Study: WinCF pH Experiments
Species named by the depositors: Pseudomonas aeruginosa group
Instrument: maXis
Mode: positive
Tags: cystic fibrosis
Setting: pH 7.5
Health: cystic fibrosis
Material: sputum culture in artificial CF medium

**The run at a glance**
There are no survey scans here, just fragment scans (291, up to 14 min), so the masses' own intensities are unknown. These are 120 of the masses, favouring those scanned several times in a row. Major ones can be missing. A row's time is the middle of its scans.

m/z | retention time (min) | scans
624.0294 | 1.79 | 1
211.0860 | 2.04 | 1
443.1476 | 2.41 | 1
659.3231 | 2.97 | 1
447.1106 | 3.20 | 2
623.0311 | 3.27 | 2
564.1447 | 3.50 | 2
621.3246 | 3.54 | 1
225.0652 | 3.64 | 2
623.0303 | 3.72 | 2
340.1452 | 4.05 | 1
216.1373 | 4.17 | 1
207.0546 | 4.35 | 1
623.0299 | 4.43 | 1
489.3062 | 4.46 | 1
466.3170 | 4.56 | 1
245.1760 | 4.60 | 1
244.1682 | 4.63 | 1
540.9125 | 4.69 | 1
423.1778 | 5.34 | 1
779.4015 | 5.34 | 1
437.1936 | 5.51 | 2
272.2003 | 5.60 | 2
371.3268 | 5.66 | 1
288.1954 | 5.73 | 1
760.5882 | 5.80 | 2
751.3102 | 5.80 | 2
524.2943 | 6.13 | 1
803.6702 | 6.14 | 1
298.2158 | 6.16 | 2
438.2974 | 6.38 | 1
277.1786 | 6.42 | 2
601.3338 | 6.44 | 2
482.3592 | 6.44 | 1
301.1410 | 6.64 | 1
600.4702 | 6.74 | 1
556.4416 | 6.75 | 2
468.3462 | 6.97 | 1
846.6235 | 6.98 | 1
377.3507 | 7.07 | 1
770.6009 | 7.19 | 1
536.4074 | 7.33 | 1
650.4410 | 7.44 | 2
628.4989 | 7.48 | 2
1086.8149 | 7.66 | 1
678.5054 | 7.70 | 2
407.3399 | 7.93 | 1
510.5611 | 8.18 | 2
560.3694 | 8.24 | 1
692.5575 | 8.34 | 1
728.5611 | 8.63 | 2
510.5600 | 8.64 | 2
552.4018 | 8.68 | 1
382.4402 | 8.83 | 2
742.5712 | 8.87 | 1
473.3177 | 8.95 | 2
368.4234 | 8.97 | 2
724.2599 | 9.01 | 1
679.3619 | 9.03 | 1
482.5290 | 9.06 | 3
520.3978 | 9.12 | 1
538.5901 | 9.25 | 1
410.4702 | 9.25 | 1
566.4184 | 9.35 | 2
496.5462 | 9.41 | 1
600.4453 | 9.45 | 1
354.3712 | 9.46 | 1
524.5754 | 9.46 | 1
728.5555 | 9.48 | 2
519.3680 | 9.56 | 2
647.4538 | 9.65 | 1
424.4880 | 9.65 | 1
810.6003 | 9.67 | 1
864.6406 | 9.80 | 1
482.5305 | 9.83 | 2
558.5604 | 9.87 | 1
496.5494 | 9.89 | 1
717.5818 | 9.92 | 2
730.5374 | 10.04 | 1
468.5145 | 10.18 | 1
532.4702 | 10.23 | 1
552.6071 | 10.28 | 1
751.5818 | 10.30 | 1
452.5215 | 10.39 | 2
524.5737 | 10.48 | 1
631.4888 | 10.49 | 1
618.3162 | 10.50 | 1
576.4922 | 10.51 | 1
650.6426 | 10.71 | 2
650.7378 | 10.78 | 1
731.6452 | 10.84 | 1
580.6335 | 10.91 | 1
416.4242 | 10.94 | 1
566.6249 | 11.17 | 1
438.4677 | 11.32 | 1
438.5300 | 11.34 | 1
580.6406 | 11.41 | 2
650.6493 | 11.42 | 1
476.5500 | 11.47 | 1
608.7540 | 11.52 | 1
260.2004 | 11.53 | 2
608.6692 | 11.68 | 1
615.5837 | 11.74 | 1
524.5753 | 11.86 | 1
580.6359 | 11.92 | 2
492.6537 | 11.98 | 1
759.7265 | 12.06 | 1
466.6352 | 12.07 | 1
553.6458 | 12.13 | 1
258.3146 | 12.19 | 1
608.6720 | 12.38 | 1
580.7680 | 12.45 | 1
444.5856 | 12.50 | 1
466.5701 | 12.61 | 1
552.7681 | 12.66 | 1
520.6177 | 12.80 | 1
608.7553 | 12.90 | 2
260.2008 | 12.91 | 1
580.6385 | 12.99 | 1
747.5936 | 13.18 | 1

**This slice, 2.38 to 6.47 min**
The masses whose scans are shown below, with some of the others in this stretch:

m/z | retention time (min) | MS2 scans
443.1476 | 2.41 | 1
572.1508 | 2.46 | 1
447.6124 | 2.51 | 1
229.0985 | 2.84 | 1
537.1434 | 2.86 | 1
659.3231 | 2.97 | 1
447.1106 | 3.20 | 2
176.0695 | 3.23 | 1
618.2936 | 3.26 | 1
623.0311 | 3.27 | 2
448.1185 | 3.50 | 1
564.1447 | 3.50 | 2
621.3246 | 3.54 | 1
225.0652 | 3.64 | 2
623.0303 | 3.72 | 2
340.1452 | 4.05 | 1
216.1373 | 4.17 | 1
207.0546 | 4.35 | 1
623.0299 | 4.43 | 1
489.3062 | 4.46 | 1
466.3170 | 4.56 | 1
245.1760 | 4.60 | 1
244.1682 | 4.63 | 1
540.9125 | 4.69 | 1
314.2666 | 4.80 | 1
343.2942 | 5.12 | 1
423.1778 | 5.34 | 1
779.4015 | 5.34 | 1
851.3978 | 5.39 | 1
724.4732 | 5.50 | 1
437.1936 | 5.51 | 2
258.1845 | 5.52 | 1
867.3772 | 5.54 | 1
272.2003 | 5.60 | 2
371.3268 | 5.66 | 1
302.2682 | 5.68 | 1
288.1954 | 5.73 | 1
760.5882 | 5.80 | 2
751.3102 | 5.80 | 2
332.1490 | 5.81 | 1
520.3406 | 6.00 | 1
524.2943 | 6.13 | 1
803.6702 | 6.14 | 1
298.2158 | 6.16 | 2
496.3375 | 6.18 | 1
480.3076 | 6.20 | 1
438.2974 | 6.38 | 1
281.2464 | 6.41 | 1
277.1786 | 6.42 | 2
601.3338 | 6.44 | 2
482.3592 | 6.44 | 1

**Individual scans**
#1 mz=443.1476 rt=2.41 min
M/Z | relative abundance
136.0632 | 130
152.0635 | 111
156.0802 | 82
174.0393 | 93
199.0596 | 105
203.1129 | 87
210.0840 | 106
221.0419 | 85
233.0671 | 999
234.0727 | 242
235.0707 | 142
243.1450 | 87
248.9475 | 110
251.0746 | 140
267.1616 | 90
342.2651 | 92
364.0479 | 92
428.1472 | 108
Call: Tentatively Pyocyanin, C[n+]1c2ccccc2nc2c([O-])cccc21 (C13H10N2O, [2M+Na]+). This ion alone may not settle the call. Estimated probability 0.56.
Peaks: 233.0671: C13H10N2NaO+; 221.0419: C10H6N4NaO+; 199.0596: C8H8N4NaO+; 156.0802: C11H10N+; 136.0632: C7H8N2O+•

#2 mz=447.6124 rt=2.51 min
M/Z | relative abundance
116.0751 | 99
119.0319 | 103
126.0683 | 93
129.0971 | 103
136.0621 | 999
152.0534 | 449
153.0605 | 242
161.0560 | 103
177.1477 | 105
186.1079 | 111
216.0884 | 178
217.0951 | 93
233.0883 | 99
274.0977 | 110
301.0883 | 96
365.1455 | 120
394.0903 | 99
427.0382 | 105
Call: No confident formula. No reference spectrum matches.

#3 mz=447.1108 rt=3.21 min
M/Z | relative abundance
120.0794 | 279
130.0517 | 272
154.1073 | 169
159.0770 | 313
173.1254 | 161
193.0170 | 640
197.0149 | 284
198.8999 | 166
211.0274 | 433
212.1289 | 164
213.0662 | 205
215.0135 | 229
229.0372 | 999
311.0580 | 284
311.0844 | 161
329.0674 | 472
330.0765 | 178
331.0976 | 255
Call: No confident formula. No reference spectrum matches.

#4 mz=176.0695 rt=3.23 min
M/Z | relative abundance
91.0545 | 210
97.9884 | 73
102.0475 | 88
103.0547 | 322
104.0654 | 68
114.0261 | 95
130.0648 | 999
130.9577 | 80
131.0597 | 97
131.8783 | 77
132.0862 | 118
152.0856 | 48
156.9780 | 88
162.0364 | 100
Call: Likely formula C10H9NO2 ([M+H]+, ion C10H10NO2+). Estimated probability 0.80.
Peaks: 130.0648: C9H8N+ (loss of CH2O2); 103.0547: C8H7+ (loss of C2H3NO2); 91.0545: C7H7+ (loss of C3H3NO2)

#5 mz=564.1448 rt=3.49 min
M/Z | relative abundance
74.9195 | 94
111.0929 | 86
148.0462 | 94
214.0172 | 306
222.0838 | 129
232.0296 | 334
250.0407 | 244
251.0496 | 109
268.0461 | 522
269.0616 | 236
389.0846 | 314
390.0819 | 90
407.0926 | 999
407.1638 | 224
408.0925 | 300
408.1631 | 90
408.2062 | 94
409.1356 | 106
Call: No confident formula. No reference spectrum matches.

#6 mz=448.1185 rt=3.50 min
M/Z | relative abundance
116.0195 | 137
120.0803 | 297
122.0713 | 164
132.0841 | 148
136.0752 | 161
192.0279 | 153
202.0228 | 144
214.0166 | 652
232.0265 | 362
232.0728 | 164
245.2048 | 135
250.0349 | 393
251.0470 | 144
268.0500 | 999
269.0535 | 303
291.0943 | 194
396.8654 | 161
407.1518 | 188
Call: Fragments with one fitting formula: 120.0803 C8H10N+. Candidate ion formulas, none certain: C20H22N3O7S+, score 0.17. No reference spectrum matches.

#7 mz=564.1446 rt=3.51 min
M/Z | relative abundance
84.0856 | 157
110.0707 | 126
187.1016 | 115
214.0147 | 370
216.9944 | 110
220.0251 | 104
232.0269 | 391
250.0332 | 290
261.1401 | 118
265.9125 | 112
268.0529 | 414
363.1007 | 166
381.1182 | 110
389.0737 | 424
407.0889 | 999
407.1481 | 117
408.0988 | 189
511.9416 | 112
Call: Fragments with one fitting formula: 110.0707 C5H8N3+. No confident formula. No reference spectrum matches.

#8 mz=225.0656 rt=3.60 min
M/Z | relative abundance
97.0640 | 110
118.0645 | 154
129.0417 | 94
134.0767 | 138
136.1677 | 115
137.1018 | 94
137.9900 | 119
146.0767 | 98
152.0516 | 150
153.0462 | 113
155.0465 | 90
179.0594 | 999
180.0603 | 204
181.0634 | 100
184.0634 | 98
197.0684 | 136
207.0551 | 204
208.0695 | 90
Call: Tentatively phenazine-1-carboxylic acid, O=C(O)c1cccc2nc3ccccc3nc12 (C13H8N2O2, [M+H]+).

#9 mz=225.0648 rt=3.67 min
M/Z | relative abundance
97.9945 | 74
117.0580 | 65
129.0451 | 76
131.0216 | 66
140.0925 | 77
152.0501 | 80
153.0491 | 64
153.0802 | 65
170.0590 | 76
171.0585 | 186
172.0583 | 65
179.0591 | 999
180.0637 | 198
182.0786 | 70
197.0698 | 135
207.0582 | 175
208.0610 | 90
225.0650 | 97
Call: Tentatively phenazine-1-carboxylic acid, O=C(O)c1cccc2nc3ccccc3nc12 (C13H8N2O2, [M+H]+). Estimated probability 0.62. Likely class: Diazanaphthalenes.
Peaks: 225.0650: C13H9N2O2+ precursor; 197.0698: C12H9N2O+ (loss of CO); 179.0591: C12H7N2+ (loss of CH2O2); 170.0590: C11H8NO+ (loss of C2HNO); 152.0501: C11H6N+ (loss of C2H3NO2); 129.0451: C8H5N2+ (loss of C5H4O2)
Possible structures for C13H8N2O2 [M+H]+ (probability): phenazine-1-carboxylic acid, O=C(O)c1cccc2nc3ccccc3nc12, p=0.62; none of these, p=0.38

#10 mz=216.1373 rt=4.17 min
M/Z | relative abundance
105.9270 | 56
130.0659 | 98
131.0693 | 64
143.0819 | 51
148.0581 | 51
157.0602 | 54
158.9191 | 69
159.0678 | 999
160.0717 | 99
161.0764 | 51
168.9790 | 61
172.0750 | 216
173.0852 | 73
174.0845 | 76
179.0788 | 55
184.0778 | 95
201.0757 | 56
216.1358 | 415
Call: Likely formula C14H17NO ([M+H]+, ion C14H18NO+). Estimated probability 0.94. Likely class: Quinolines and derivatives.
Peaks: 216.1358: C14H18NO+ precursor; 172.0750: C11H10NO+ (loss of C3H8); 159.0678: C10H9NO+•; 130.0659: C9H8N+ (loss of C5H10O)
Possible structures for C14H17NO [M+H]+ (probability): Pseudane V, CCCCCc1cc(=O)c2ccccc2[nH]1, p=0.31; 2-isopentylquinoline-4-one, CC(C)CCc1cc(=O)c2ccccc2[nH]1, p=0.05; none of these, p=0.64

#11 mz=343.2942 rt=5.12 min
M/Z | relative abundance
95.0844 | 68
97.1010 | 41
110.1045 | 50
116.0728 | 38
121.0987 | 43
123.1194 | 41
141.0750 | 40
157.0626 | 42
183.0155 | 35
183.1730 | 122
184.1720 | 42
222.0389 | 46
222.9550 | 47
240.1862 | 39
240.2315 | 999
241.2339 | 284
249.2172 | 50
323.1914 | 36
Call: Composition C19H39N2O3+; not identified further. Estimated probability 1.00. Likely class: Carboxylic acids and derivatives.
Peaks: 249.2172: C12H29N2O3+ (loss of C7H10); 240.2315: C15H30NO+; 183.1730: C12H23O+; 97.1010: C7H13+; 95.0844: C7H11+

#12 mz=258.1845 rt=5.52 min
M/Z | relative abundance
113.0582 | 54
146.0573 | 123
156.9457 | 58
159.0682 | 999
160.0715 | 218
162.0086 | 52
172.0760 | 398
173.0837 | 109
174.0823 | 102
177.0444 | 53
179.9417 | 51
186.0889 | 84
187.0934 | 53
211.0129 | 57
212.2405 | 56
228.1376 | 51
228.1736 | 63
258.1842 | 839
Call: Likely formula C17H23NO ([M+H]+, ion C17H24NO+). Estimated probability 0.98. Likely class: Quinolines and derivatives.
Peaks: 258.1842: C17H24NO+ precursor; 228.1736: C16H22N+ (loss of CH2O); 228.1376: C15H18NO+ (loss of C2H6); 173.0837: C11H11NO+•; 172.0760: C11H10NO+ (loss of C6H14); 159.0682: C10H9NO+•

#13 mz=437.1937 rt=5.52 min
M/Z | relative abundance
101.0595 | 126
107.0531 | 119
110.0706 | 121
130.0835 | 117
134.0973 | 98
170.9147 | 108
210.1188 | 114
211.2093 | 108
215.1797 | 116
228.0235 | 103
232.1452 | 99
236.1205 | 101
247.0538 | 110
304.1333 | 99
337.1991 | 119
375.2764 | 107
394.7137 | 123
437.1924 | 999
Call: Tentative composition C24H30NaO6+. A better scan would help confirm this.

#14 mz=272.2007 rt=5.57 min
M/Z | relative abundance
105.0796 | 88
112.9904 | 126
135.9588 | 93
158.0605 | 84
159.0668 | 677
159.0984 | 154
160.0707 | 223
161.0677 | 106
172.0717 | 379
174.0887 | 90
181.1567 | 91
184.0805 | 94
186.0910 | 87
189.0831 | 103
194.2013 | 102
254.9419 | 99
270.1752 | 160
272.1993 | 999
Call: Likely formula C18H25NO ([M+H]+, ion C18H26NO+).

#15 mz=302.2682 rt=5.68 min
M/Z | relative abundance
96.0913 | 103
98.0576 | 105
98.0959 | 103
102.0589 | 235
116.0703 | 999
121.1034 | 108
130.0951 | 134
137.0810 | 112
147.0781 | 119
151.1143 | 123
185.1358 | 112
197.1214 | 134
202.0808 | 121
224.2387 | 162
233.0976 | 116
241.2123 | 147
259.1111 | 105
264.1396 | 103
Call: Tentative composition C17H36NO3+. Much of the strong signal is not assigned to this ion.

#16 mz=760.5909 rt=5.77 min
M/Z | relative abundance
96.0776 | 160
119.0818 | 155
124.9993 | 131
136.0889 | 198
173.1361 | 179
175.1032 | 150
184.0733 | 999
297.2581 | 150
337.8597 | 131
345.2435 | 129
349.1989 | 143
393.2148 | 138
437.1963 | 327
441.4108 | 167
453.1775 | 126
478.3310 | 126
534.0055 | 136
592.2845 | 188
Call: Composition C42H83NO8P+; not identified further. A better scan would help confirm this.

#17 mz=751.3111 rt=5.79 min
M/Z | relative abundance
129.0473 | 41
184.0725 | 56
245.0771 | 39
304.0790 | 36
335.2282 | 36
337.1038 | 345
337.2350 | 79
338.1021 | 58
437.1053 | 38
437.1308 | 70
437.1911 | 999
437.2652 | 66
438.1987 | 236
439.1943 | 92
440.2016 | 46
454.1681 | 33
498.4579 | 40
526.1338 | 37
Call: Candidate ion formulas, none certain: C40H51N2O8S2+, score 0.10. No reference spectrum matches.

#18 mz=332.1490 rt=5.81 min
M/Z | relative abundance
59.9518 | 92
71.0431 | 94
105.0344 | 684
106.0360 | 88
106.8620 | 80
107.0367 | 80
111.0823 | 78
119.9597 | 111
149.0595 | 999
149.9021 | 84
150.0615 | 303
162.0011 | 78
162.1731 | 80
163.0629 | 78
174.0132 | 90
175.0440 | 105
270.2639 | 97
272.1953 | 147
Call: Composition C18H22NO5+; not identified further. Estimated probability 0.97.
Peaks: 149.0595: C9H9O2+; 105.0344: C7H5O+

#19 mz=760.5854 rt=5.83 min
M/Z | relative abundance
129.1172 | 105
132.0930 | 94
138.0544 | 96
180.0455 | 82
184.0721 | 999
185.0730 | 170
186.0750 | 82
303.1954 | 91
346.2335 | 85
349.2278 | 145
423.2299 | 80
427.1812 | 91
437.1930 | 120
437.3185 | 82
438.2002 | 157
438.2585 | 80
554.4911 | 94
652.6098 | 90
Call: [M+H]+ of PC 34:1, C42H82NO8P (rule-based lipid annotation).
Peaks: 438.2585: C20H41NO7P+; 303.1954: C19H27O3+; 184.0721: C5H15NO4P+; 138.0544: C7H8NO2+

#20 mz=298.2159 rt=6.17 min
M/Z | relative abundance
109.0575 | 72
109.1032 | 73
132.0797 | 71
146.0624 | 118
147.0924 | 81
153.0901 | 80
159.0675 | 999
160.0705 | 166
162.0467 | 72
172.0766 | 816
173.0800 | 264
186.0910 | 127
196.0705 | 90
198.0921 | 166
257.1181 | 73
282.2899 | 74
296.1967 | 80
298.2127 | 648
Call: Candidate ion formulas, none certain: C20H28NO+, score 0.79. Top candidate: [M+H]+ of C20H27NO. Assuming C20H28NO+: assigned product ions: 198.0921 C13H12NO+, 186.0910 C12H12NO+, 172.0766 C11H10NO+, 132.0797 C9H10N+. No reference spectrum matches.

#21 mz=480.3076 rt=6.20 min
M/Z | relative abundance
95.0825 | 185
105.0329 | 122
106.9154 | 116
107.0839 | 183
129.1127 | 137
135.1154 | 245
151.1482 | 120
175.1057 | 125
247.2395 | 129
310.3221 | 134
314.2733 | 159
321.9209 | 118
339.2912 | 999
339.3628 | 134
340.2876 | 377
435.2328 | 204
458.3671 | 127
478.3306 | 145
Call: Fragments are those of a lysophosphatidylethanolamine. Mass fits LPE 18:1, C23H46NO7P, as [M+H]+.
Peaks: 339.2912: C21H39O3+; 151.1482: C11H19+; 105.0329: C7H5O+

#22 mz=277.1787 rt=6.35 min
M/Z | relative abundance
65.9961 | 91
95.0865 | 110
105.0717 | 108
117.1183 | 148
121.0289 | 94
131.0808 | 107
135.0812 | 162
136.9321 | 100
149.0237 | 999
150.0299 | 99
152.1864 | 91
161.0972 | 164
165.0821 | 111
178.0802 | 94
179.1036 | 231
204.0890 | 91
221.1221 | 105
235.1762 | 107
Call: Tentative composition C17H25O3+. A better scan would help confirm this.

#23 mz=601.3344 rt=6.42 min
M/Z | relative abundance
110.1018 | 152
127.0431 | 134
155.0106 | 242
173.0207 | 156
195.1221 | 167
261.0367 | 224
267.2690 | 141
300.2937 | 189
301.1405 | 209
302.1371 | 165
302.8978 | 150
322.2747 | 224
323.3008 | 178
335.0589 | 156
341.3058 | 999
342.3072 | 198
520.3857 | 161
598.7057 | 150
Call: Tentatively the lipid LPI 18:0 (C27H53O12P, [M+H]+).

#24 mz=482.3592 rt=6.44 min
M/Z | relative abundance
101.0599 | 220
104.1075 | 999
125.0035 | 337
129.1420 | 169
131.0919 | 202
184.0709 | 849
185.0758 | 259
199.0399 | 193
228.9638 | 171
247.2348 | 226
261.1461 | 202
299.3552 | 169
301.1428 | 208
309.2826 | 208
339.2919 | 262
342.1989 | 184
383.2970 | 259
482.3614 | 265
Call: Fragments with one fitting formula: 104.1075 C5H14NO+, 101.0599 C5H9O2+. No confident formula. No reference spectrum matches.

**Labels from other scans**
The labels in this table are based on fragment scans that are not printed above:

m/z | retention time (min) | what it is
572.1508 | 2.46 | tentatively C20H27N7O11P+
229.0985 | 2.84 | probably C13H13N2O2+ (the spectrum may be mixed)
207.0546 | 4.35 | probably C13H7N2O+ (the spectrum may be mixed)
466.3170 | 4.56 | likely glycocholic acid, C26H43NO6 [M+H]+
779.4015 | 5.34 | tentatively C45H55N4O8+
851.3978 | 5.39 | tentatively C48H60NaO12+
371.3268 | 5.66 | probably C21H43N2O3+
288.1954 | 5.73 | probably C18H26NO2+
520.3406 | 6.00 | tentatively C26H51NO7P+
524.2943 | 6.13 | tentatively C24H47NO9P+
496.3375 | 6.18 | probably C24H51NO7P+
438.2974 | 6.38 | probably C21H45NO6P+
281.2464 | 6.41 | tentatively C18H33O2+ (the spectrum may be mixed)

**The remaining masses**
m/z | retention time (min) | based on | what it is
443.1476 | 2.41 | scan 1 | tentatively Pyocyanin, C13H10N2O [2M+Na]+
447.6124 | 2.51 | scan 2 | no label
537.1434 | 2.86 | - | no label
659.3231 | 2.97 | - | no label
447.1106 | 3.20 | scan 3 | no label
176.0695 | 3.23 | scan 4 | probably C10H9NO2 [M+H]+
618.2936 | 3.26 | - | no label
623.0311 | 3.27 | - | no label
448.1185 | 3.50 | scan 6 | no label
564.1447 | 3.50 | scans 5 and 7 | no label
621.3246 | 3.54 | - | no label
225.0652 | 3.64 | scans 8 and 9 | tentatively phenazine-1-carboxylic acid, C13H8N2O2 [M+H]+
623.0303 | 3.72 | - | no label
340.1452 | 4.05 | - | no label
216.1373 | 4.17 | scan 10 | probably C14H17NO [M+H]+
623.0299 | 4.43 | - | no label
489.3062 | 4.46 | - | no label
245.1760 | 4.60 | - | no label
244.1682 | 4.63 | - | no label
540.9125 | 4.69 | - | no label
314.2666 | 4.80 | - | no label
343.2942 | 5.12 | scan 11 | C19H39N2O3+
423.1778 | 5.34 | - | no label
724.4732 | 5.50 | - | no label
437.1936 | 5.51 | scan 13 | tentatively C24H30NaO6+
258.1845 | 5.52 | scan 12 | probably C17H23NO [M+H]+
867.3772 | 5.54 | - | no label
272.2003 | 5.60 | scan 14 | probably C18H25NO [M+H]+
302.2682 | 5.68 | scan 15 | tentatively C17H36NO3+ (the spectrum may be mixed)
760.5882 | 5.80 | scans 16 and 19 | PC 34:1, C42H82NO8P [M+H]+
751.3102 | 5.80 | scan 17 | no label
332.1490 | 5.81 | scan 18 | C18H22NO5+
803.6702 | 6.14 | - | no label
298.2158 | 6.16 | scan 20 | no label
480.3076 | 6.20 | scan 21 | LPE 18:1, C23H46NO7P [M+H]+
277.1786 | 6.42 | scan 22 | tentatively C17H25O3+
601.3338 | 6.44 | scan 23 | tentatively LPI 18:0, C27H53O12P [M+H]+
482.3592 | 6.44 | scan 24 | no label